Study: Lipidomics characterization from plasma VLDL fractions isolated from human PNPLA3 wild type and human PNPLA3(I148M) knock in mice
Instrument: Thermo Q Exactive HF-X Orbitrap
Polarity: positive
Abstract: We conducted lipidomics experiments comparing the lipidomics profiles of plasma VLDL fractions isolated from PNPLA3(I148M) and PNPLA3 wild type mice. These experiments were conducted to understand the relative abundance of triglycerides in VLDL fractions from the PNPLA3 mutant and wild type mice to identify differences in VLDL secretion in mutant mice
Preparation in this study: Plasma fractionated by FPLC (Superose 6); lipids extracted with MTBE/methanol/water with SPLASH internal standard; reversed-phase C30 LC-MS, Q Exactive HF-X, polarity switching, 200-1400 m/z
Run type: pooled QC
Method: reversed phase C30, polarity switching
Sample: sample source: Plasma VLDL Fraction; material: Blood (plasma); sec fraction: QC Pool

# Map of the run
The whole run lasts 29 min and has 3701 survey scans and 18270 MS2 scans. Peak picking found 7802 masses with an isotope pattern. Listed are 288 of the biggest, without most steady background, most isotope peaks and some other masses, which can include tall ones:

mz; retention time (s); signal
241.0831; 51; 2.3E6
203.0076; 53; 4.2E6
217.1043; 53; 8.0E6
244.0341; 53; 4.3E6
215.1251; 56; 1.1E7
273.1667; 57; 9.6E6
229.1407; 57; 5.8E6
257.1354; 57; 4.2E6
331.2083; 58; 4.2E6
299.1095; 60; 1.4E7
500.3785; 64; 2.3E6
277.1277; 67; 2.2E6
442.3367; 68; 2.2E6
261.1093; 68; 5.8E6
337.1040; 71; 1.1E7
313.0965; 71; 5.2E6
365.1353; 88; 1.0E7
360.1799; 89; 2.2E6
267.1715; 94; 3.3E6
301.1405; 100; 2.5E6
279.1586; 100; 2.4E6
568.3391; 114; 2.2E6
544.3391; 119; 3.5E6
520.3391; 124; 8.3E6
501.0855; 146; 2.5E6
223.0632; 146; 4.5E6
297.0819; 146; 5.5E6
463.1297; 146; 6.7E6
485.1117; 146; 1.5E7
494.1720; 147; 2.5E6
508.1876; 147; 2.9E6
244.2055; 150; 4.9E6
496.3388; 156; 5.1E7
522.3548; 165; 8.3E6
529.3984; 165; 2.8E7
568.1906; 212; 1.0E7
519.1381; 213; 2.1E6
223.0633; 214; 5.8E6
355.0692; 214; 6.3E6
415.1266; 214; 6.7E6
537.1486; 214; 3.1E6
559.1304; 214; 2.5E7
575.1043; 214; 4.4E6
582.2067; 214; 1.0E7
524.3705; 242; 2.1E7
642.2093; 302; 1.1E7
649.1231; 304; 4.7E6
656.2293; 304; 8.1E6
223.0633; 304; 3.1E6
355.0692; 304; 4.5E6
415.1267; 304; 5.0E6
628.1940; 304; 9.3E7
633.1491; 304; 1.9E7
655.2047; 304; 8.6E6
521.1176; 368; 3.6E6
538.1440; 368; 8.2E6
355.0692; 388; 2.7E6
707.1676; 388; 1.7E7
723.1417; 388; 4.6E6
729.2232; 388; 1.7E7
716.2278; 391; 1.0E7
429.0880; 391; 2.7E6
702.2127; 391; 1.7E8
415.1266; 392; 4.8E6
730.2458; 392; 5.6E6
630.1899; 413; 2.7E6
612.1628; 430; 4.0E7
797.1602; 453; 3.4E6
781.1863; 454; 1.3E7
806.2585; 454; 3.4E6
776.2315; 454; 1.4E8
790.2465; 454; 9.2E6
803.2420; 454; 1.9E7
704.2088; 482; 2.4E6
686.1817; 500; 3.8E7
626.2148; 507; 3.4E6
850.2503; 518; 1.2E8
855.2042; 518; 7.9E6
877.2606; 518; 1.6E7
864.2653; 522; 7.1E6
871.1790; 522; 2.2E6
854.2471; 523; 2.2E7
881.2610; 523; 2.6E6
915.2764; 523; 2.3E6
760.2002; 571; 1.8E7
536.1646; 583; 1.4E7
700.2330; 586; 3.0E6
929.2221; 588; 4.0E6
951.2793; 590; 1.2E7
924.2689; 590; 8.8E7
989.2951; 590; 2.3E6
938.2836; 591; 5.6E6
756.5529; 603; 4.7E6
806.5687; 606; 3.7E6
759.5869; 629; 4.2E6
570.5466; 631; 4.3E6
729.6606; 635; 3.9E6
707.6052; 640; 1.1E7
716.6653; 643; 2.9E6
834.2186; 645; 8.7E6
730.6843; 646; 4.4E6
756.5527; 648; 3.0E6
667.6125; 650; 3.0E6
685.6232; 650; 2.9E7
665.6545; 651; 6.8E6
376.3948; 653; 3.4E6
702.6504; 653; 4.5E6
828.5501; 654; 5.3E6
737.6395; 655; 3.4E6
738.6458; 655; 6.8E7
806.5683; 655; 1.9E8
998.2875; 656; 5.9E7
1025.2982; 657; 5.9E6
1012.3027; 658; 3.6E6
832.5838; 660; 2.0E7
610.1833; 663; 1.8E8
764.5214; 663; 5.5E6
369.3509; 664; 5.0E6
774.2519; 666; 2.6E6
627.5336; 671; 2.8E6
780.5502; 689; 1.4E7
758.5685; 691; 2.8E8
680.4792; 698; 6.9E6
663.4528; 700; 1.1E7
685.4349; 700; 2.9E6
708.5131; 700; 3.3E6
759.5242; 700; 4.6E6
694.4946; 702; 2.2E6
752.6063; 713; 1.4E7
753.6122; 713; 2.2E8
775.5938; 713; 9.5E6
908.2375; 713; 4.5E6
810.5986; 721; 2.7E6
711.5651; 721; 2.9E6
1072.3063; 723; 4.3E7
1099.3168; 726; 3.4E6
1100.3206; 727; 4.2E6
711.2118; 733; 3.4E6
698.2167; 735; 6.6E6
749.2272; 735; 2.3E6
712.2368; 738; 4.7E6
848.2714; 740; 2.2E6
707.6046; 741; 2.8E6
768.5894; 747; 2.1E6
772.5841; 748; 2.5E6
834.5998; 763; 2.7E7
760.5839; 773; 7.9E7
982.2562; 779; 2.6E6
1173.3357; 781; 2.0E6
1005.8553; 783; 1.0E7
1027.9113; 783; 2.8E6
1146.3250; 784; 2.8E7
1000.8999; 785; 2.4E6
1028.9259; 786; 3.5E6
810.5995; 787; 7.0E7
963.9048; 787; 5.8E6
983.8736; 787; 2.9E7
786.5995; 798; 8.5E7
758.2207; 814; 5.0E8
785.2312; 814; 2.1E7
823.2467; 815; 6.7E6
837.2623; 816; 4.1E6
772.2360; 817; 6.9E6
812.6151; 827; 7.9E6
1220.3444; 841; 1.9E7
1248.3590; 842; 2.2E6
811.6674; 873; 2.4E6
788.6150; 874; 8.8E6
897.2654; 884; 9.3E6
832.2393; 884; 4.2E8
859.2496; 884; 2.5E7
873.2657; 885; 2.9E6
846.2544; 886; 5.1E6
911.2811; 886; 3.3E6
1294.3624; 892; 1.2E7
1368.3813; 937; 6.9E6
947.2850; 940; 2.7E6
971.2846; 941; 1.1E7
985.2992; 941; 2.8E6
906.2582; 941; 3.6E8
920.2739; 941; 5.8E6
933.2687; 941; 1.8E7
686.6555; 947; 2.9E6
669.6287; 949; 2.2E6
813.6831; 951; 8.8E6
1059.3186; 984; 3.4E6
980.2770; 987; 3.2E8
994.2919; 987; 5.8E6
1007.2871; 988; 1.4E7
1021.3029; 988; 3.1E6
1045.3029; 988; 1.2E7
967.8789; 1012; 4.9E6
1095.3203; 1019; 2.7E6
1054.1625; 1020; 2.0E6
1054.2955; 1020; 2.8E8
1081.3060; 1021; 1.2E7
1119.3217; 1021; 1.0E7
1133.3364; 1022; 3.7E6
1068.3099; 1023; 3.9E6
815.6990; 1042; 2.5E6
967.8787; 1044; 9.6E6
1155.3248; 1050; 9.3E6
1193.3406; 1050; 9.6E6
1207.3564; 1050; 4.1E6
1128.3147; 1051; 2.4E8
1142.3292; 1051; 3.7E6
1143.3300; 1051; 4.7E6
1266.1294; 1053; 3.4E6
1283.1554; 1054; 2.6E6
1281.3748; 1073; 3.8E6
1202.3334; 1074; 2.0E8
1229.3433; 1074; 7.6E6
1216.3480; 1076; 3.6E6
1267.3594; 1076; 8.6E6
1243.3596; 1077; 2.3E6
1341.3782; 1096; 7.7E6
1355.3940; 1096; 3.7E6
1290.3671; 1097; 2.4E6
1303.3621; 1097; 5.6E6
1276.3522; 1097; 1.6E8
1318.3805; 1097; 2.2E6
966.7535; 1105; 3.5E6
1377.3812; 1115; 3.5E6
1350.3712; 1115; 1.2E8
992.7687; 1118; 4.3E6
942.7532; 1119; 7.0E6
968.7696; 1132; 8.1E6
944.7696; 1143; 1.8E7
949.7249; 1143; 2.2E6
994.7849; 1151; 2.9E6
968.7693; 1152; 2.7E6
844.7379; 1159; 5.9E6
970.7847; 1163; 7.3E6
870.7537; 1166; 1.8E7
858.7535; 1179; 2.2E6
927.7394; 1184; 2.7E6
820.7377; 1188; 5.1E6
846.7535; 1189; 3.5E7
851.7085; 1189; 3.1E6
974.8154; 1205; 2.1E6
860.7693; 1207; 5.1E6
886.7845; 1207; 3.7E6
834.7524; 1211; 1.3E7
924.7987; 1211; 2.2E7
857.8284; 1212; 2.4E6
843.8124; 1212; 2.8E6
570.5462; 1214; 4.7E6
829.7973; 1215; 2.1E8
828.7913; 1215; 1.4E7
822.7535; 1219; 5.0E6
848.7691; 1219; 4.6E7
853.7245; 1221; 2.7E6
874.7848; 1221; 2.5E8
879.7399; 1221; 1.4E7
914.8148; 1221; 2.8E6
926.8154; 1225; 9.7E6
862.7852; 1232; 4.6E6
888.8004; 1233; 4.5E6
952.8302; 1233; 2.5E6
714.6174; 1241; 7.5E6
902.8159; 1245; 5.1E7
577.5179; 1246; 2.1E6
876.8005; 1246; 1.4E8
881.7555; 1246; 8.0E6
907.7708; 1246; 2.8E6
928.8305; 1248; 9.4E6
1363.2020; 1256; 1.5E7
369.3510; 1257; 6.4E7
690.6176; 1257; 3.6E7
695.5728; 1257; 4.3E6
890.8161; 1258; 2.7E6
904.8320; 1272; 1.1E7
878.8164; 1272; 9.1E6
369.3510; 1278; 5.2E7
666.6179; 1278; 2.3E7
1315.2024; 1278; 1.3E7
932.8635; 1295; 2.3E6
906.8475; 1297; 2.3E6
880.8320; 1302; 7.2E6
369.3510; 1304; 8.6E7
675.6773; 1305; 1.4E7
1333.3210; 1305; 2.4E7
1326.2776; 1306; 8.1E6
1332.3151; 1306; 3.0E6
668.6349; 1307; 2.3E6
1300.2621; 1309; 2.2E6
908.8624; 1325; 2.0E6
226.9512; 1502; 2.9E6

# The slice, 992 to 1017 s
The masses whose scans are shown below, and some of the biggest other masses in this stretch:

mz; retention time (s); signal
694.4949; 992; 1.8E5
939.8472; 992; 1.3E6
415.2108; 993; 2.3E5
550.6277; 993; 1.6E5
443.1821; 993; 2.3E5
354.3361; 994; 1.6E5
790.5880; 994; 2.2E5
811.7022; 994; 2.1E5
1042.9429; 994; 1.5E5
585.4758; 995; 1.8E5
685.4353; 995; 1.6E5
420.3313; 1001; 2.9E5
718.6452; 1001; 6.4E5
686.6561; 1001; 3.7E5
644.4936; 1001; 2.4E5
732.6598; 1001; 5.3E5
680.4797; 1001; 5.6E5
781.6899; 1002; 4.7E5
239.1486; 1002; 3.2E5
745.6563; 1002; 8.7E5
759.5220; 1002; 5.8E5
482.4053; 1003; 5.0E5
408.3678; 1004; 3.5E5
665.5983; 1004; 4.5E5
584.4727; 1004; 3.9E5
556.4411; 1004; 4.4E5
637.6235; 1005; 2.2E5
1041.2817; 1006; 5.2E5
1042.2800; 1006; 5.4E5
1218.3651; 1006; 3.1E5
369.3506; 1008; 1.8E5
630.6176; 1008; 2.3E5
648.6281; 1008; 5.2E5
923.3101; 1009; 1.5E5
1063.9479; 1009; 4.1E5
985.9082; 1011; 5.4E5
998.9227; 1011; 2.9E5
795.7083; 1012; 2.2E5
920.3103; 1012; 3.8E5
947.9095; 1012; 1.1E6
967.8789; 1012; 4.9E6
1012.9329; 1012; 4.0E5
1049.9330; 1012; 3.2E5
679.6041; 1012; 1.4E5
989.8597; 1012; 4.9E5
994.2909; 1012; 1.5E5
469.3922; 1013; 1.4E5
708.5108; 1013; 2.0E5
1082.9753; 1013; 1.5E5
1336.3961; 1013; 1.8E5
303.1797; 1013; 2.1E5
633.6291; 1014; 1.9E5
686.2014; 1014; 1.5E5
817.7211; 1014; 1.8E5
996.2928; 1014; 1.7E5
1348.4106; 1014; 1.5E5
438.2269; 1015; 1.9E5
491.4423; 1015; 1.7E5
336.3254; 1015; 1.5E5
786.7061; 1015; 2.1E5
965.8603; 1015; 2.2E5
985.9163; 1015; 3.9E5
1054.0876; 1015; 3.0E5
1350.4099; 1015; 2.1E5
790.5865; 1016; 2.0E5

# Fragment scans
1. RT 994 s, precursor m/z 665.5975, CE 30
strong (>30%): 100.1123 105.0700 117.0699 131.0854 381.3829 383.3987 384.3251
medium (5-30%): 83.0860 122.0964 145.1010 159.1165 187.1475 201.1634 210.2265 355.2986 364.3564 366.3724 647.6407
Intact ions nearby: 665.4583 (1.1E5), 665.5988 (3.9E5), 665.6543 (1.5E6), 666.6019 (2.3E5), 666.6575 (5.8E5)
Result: Small ions: 159.1165 C12H15+, 145.1010 C11H13+, 131.0854 C10H11+, 122.0964 C8H12N+, 117.0699 C9H9+, 105.0700 C8H9+, 100.1123 C6H14N+, 83.0860 C6H11+. No formula scored well. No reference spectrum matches. The spectrum may be mixed.

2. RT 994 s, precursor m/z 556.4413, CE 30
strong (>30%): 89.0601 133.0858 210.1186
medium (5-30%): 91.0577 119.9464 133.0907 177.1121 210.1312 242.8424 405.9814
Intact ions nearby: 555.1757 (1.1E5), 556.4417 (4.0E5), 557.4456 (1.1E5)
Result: Ion formula probably C28H62NO9+.
Peak formulas, by exact mass:
89.0601 C4H9O2+
133.0858 C6H13O3+
177.1121 C8H17O4+

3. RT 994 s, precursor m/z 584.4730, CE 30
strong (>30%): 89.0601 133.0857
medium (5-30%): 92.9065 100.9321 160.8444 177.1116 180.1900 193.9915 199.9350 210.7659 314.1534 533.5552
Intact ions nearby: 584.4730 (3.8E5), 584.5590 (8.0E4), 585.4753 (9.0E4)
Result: [M+NH4]+ of C30H62O9; a weak lead is CCCCCCCCCCCCCCOCCOCCOCCOCCOCCOCCOCCOCCO or something close to it. Likely class: Organooxygen compounds.
Ranked candidates for C30H62O9 [M+NH4]+:
CCCCCCCCCCCCCCOCCOCCOCCOCCOCCOCCOCCOCCO 34%
other 66%
Peak formulas, by exact mass:
89.0601 C4H9O2+
133.0857 C6H13O3+
177.1116 C8H17O4+

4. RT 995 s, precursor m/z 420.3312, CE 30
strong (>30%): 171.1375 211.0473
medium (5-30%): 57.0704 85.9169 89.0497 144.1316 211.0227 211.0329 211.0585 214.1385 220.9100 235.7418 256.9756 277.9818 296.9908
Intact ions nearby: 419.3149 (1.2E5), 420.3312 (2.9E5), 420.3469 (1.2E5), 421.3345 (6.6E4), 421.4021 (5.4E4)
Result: [M+NH4]+ of C22H42O6; probably Triethylene glycol bis(2-ethylhexanoate), CCCCC(CC)C(=O)OCCOCCOCCOC(=O)C(CC)CCCC or a near isomer.
Ranked candidates for C22H42O6 [M+NH4]+:
Triethylene glycol bis(2-ethylhexanoate), CCCCC(CC)C(=O)OCCOCCOCCOC(=O)C(CC)CCCC 24%
2-[2-(2-octanoyloxyethoxy)ethoxy]ethyl octanoate, CCCCCCCC(=O)OCCOCCOCCOC(=O)CCCCCCC 3%
CCCC(CCC)C(=O)OCCOCCOCCOC(=O)C(CCC)CCC (in silico) 3%
other 70%
Peak formulas, by exact mass:
57.0704 C4H9+
171.1375 C10H19O2+

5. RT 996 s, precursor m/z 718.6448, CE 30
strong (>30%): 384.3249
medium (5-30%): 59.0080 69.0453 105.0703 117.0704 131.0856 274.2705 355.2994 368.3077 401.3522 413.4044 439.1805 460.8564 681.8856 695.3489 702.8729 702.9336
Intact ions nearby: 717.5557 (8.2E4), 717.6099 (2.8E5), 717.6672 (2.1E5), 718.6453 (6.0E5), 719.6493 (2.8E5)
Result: Small ions: 131.0856 C10H11+, 117.0704 C9H9+, 105.0703 C8H9+, 69.0453 C3H5N2+. Formula candidates: C44H84N3O4+, score 0.16. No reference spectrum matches.

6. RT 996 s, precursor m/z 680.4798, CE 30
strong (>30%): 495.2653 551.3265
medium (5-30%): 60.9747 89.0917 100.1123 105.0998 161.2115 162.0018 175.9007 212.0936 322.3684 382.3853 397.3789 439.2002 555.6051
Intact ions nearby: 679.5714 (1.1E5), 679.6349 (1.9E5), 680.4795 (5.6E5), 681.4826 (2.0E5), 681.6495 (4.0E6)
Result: Ion formula probably C42H67NO4P+. This spectrum alone may not be enough to confirm it.

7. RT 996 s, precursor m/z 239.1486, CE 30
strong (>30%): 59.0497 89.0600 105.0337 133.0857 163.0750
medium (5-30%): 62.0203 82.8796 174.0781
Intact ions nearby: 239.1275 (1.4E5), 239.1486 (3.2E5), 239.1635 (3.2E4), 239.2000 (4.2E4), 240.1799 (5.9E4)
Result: Composition C10H23O6+; not identified further. Possibly formed in the source.
Peak formulas, by exact mass:
59.0497 C3H7O+
89.0600 C4H9O2+
105.0337 C7H5O+
133.0857 C6H13O3+

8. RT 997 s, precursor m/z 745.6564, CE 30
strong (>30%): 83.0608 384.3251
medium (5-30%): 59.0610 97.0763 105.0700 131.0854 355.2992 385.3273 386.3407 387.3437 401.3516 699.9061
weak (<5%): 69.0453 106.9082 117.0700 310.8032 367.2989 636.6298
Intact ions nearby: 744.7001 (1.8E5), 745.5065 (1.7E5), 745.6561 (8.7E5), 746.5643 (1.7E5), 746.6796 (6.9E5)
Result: Small ions: 131.0854 C10H11+, 105.0700 C8H9+, 97.0763 C5H9N2+, 83.0608 C4H7N2+. No formula scored well. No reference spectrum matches.

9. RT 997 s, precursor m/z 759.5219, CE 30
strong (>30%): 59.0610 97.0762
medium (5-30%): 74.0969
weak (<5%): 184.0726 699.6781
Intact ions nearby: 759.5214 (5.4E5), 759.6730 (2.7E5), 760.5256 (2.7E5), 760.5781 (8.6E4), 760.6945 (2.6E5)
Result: Small ions: 97.0762 C5H9N2+, 74.0969 C4H12N+. No formula scored well. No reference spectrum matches.

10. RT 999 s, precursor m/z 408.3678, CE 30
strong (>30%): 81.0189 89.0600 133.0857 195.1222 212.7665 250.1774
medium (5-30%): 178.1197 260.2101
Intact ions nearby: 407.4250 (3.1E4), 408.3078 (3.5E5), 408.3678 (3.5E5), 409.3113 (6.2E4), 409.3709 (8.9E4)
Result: Ion formula probably C22H50NO5+. This spectrum alone may not be enough to confirm it.
Ranked candidates for C22H46O5 [M+NH4]+:
2-[2-[2-(2-tetradecoxyethoxy)ethoxy]ethoxy]ethanol, CCCCCCCCCCCCCCOCCOCCOCCOCCO 19%
other 81%
Peak formulas, by exact mass:
195.1222 C8H19O5+

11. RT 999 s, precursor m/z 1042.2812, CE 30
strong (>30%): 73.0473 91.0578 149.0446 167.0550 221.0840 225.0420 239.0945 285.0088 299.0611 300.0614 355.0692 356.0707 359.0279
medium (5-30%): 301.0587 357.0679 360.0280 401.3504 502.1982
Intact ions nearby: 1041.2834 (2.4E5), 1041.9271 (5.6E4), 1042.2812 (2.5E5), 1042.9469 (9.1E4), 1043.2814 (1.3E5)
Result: Reads as siloxane background ion.

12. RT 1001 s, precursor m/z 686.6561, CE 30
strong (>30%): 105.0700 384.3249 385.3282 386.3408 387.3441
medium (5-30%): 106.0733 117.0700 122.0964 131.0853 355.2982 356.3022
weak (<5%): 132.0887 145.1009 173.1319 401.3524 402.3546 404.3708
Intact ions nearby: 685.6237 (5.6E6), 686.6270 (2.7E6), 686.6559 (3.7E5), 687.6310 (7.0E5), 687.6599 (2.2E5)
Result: Small ions: 131.0853 C10H11+, 122.0964 C8H12N+, 117.0700 C9H9+, 105.0700 C8H9+. No formula scored well. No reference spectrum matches. The spectrum may be mixed.

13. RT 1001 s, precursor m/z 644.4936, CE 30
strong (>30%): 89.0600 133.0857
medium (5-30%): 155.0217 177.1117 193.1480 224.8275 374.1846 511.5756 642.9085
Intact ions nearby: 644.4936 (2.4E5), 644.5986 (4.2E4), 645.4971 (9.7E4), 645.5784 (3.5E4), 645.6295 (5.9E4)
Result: C32H70NO11+; most likely C32H66O11 as [M+NH4]+. No structure assigned. Likely class: Organooxygen compounds.
Ranked candidates for C32H66O11 [M+NH4]+:
CCCCCCCCCCCCOCCOCCOCCOCCOCCOCCOCCOCCOCCOCCO 20%
CC(C)CC(C)CC(CC(C)C)OCCOCCOCCOCCOCCOCCOCCOCCOCCOCCO 6%
CCCCCCCCCCC(C)OCCOCCOCCOCCOCCOCCOCCOCCOCCOCCO (in silico) 4%
other 70%
Peak formulas, by exact mass:
89.0600 C4H9O2+
133.0857 C6H13O3+
177.1117 C8H17O4+

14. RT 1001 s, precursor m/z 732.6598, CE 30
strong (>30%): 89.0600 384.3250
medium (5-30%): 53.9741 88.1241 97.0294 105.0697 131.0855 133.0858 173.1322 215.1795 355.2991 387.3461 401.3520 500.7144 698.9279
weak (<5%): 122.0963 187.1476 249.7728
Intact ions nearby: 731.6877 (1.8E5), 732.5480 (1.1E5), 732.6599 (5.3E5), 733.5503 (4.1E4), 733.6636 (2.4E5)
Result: Small ions: 173.1322 C13H17+, 133.0858 C6H13O3+, 131.0855 C10H11+, 105.0697 C8H9+, 89.0600 C4H9O2+. Commonly read as 89.0600 (polyethylene glycol unit), though other structures fit. No formula scored well. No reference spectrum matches.

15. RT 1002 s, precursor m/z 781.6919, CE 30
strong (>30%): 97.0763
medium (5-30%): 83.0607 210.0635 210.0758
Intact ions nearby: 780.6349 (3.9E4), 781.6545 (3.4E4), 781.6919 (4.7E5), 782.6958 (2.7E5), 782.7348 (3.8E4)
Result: Small ions: 97.0763 C5H9N2+, 83.0607 C4H7N2+. No formula scored well. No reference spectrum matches.

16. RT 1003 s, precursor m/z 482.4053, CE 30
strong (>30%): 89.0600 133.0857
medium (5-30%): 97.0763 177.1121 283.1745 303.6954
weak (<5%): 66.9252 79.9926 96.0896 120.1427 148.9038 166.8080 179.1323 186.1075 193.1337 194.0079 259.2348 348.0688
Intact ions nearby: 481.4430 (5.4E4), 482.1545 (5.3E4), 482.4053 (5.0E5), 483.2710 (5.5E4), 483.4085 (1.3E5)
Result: C25H56NO7+; most likely C25H52O7 as [M+NH4]+. No structure assigned. Likely class: Organooxygen compounds. This scan alone may not settle the call.
Ranked candidates for C25H52O7 [M+NH4]+:
CCCCCCCCCCCCCOCCOCCOCCOCCOCCOCCO 25%
CCCCCCCCCCCC(C)OCCOCCOCCOCCOCCOCCO (in silico) 5%
other 70%
Peak formulas, by exact mass:
283.1745 C12H27O7+

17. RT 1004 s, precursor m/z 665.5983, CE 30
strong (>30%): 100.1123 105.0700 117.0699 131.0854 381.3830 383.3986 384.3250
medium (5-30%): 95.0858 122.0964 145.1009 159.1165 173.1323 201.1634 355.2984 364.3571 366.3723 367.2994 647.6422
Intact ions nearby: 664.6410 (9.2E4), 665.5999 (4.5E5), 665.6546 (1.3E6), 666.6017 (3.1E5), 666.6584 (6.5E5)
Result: Small ions: 173.1323 C13H17+, 145.1009 C11H13+, 131.0854 C10H11+, 122.0964 C8H12N+, 117.0699 C9H9+, 105.0700 C8H9+, 100.1123 C6H14N+, 95.0858 C7H11+. No formula scored well. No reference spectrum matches. The spectrum may be mixed.

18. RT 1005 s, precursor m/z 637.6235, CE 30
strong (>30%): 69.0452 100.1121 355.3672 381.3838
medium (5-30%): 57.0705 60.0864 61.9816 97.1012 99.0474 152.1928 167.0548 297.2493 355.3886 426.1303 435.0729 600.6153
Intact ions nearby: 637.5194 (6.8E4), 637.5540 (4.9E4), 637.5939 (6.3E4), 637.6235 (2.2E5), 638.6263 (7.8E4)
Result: Ion formula probably C40H81N2O3+.

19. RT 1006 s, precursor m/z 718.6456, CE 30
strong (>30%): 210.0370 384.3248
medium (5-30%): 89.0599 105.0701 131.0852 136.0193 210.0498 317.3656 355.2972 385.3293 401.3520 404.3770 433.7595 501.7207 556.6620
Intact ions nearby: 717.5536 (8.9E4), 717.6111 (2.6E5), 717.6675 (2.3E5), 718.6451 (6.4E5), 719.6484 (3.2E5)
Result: Small ions: 131.0852 C10H11+, 105.0701 C8H9+, 89.0599 C4H9O2+. No formula scored well. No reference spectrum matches.

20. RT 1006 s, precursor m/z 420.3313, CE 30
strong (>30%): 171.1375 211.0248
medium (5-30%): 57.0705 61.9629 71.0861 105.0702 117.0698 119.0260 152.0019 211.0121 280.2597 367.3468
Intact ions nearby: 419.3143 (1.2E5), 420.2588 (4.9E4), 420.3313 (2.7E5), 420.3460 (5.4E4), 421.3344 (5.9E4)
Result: C22H46NO6+; most likely C22H42O6 as [M+NH4]+. No structure assigned.
Ranked candidates for C22H42O6 [M+NH4]+:
Triethylene glycol bis(2-ethylhexanoate), CCCCC(CC)C(=O)OCCOCCOCCOC(=O)C(CC)CCCC 21%
other 79%
Peak formulas, by exact mass:
57.0705 C4H9+
71.0861 C5H11+
105.0702 C8H9+
117.0698 C9H9+
171.1375 C10H19O2+

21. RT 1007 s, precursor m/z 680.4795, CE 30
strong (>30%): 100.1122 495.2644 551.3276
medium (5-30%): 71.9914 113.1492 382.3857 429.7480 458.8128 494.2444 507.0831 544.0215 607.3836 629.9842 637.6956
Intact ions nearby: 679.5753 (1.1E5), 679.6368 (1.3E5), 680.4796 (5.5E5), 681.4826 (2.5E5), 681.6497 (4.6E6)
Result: Ion formula probably C42H67NO4P+. This spectrum alone may not be enough to confirm it.

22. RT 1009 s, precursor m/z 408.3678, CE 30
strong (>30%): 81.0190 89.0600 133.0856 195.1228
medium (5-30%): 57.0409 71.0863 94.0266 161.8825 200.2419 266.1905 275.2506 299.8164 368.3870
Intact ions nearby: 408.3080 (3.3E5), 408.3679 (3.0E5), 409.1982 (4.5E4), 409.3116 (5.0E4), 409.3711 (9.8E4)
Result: Ion formula probably C22H50NO5+. This spectrum alone may not be enough to confirm it. The spectrum may be mixed.
Ranked candidates for C22H46O5 [M+NH4]+:
2-[2-[2-(2-tetradecoxyethoxy)ethoxy]ethoxy]ethanol, CCCCCCCCCCCCCCOCCOCCOCCOCCO 19%
other 81%
Peak formulas, by exact mass:
71.0863 C5H11+
195.1228 C8H19O5+

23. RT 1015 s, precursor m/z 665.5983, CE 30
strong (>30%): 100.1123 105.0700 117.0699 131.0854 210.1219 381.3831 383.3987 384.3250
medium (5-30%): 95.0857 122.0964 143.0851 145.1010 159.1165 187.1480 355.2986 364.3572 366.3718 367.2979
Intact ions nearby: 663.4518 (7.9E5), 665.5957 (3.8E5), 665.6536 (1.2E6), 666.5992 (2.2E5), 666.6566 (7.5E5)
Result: Small ions: 159.1165 C12H15+, 145.1010 C11H13+, 131.0854 C10H11+, 122.0964 C8H12N+, 117.0699 C9H9+, 105.0700 C8H9+, 100.1123 C6H14N+, 95.0857 C7H11+. No formula scored well. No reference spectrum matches. The spectrum may be mixed.

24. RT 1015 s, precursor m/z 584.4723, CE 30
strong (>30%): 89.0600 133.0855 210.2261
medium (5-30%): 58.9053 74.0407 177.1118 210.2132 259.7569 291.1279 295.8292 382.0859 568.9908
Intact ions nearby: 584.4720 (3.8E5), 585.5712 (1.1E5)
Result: [M+NH4]+ of C30H62O9; a weak lead is CCCCCCCCCCCCCCOCCOCCOCCOCCOCCOCCOCCOCCO or something close to it. Likely class: Organooxygen compounds.
Ranked candidates for C30H62O9 [M+NH4]+:
CCCCCCCCCCCCCCOCCOCCOCCOCCOCCOCCOCCOCCO 40%
CCCCCCCCCCCCOCCOCCOCCOCCOCCOCCOCCOCCOCC 5%
CCCCCCCCCCCCOCC(C)OCC(C)OCCOCCOCCOCCOCCOCCO 3%
other 52%
Peak formulas, by exact mass:
89.0600 C4H9O2+
133.0855 C6H13O3+
177.1118 C8H17O4+

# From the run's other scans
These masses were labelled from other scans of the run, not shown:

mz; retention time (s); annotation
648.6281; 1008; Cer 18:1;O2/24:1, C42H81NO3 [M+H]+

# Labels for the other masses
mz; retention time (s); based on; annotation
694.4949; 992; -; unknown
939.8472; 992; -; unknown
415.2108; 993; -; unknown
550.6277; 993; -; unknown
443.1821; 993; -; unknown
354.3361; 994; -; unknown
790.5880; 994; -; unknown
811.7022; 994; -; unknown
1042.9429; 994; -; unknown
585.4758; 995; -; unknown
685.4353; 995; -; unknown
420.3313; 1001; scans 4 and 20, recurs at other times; likely Triethylene glycol bis(2-ethylhexanoate) or an isomer, C22H42O6 [M+NH4]+, usually a lab contaminant (perhaps background, or a peak's tail)
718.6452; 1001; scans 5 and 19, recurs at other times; unknown (perhaps background, or a peak's tail)
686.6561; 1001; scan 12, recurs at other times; unknown (perhaps background, or a peak's tail)
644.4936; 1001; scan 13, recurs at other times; probably C32H66O11 [M+NH4]+ (perhaps background, or a peak's tail)
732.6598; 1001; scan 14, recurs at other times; unknown (perhaps background, or a peak's tail)
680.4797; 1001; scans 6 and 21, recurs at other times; tentatively C42H67NO4P+ (perhaps background, or a peak's tail)
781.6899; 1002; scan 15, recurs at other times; unknown (perhaps background, or a peak's tail)
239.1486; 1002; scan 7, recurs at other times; C10H23O6+ (perhaps background, or a peak's tail)
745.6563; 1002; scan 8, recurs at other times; unknown (perhaps background, or a peak's tail)
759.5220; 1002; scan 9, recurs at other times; unknown (perhaps background, or a peak's tail)
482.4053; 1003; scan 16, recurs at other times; probably C25H52O7 [M+NH4]+ (perhaps background, or a peak's tail)
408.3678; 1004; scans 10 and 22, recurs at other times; tentatively C22H50NO5+ (perhaps background, or a peak's tail)
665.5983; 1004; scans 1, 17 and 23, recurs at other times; unknown (perhaps background, or a peak's tail)
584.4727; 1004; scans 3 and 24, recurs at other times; tentatively CCCCCCCCCCCCCCOCCOCCOCCOCCOCCOCCOCCOCCO or an isomer, C30H62O9 [M+NH4]+, usually a lab contaminant (perhaps background, or a peak's tail)
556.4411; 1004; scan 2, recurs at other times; tentatively C28H62NO9+ (perhaps background, or a peak's tail)
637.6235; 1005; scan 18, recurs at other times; tentatively C40H81N2O3+ (perhaps background, or a peak's tail)
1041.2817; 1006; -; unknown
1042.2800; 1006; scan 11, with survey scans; probably an isotope peak of 1041.2817
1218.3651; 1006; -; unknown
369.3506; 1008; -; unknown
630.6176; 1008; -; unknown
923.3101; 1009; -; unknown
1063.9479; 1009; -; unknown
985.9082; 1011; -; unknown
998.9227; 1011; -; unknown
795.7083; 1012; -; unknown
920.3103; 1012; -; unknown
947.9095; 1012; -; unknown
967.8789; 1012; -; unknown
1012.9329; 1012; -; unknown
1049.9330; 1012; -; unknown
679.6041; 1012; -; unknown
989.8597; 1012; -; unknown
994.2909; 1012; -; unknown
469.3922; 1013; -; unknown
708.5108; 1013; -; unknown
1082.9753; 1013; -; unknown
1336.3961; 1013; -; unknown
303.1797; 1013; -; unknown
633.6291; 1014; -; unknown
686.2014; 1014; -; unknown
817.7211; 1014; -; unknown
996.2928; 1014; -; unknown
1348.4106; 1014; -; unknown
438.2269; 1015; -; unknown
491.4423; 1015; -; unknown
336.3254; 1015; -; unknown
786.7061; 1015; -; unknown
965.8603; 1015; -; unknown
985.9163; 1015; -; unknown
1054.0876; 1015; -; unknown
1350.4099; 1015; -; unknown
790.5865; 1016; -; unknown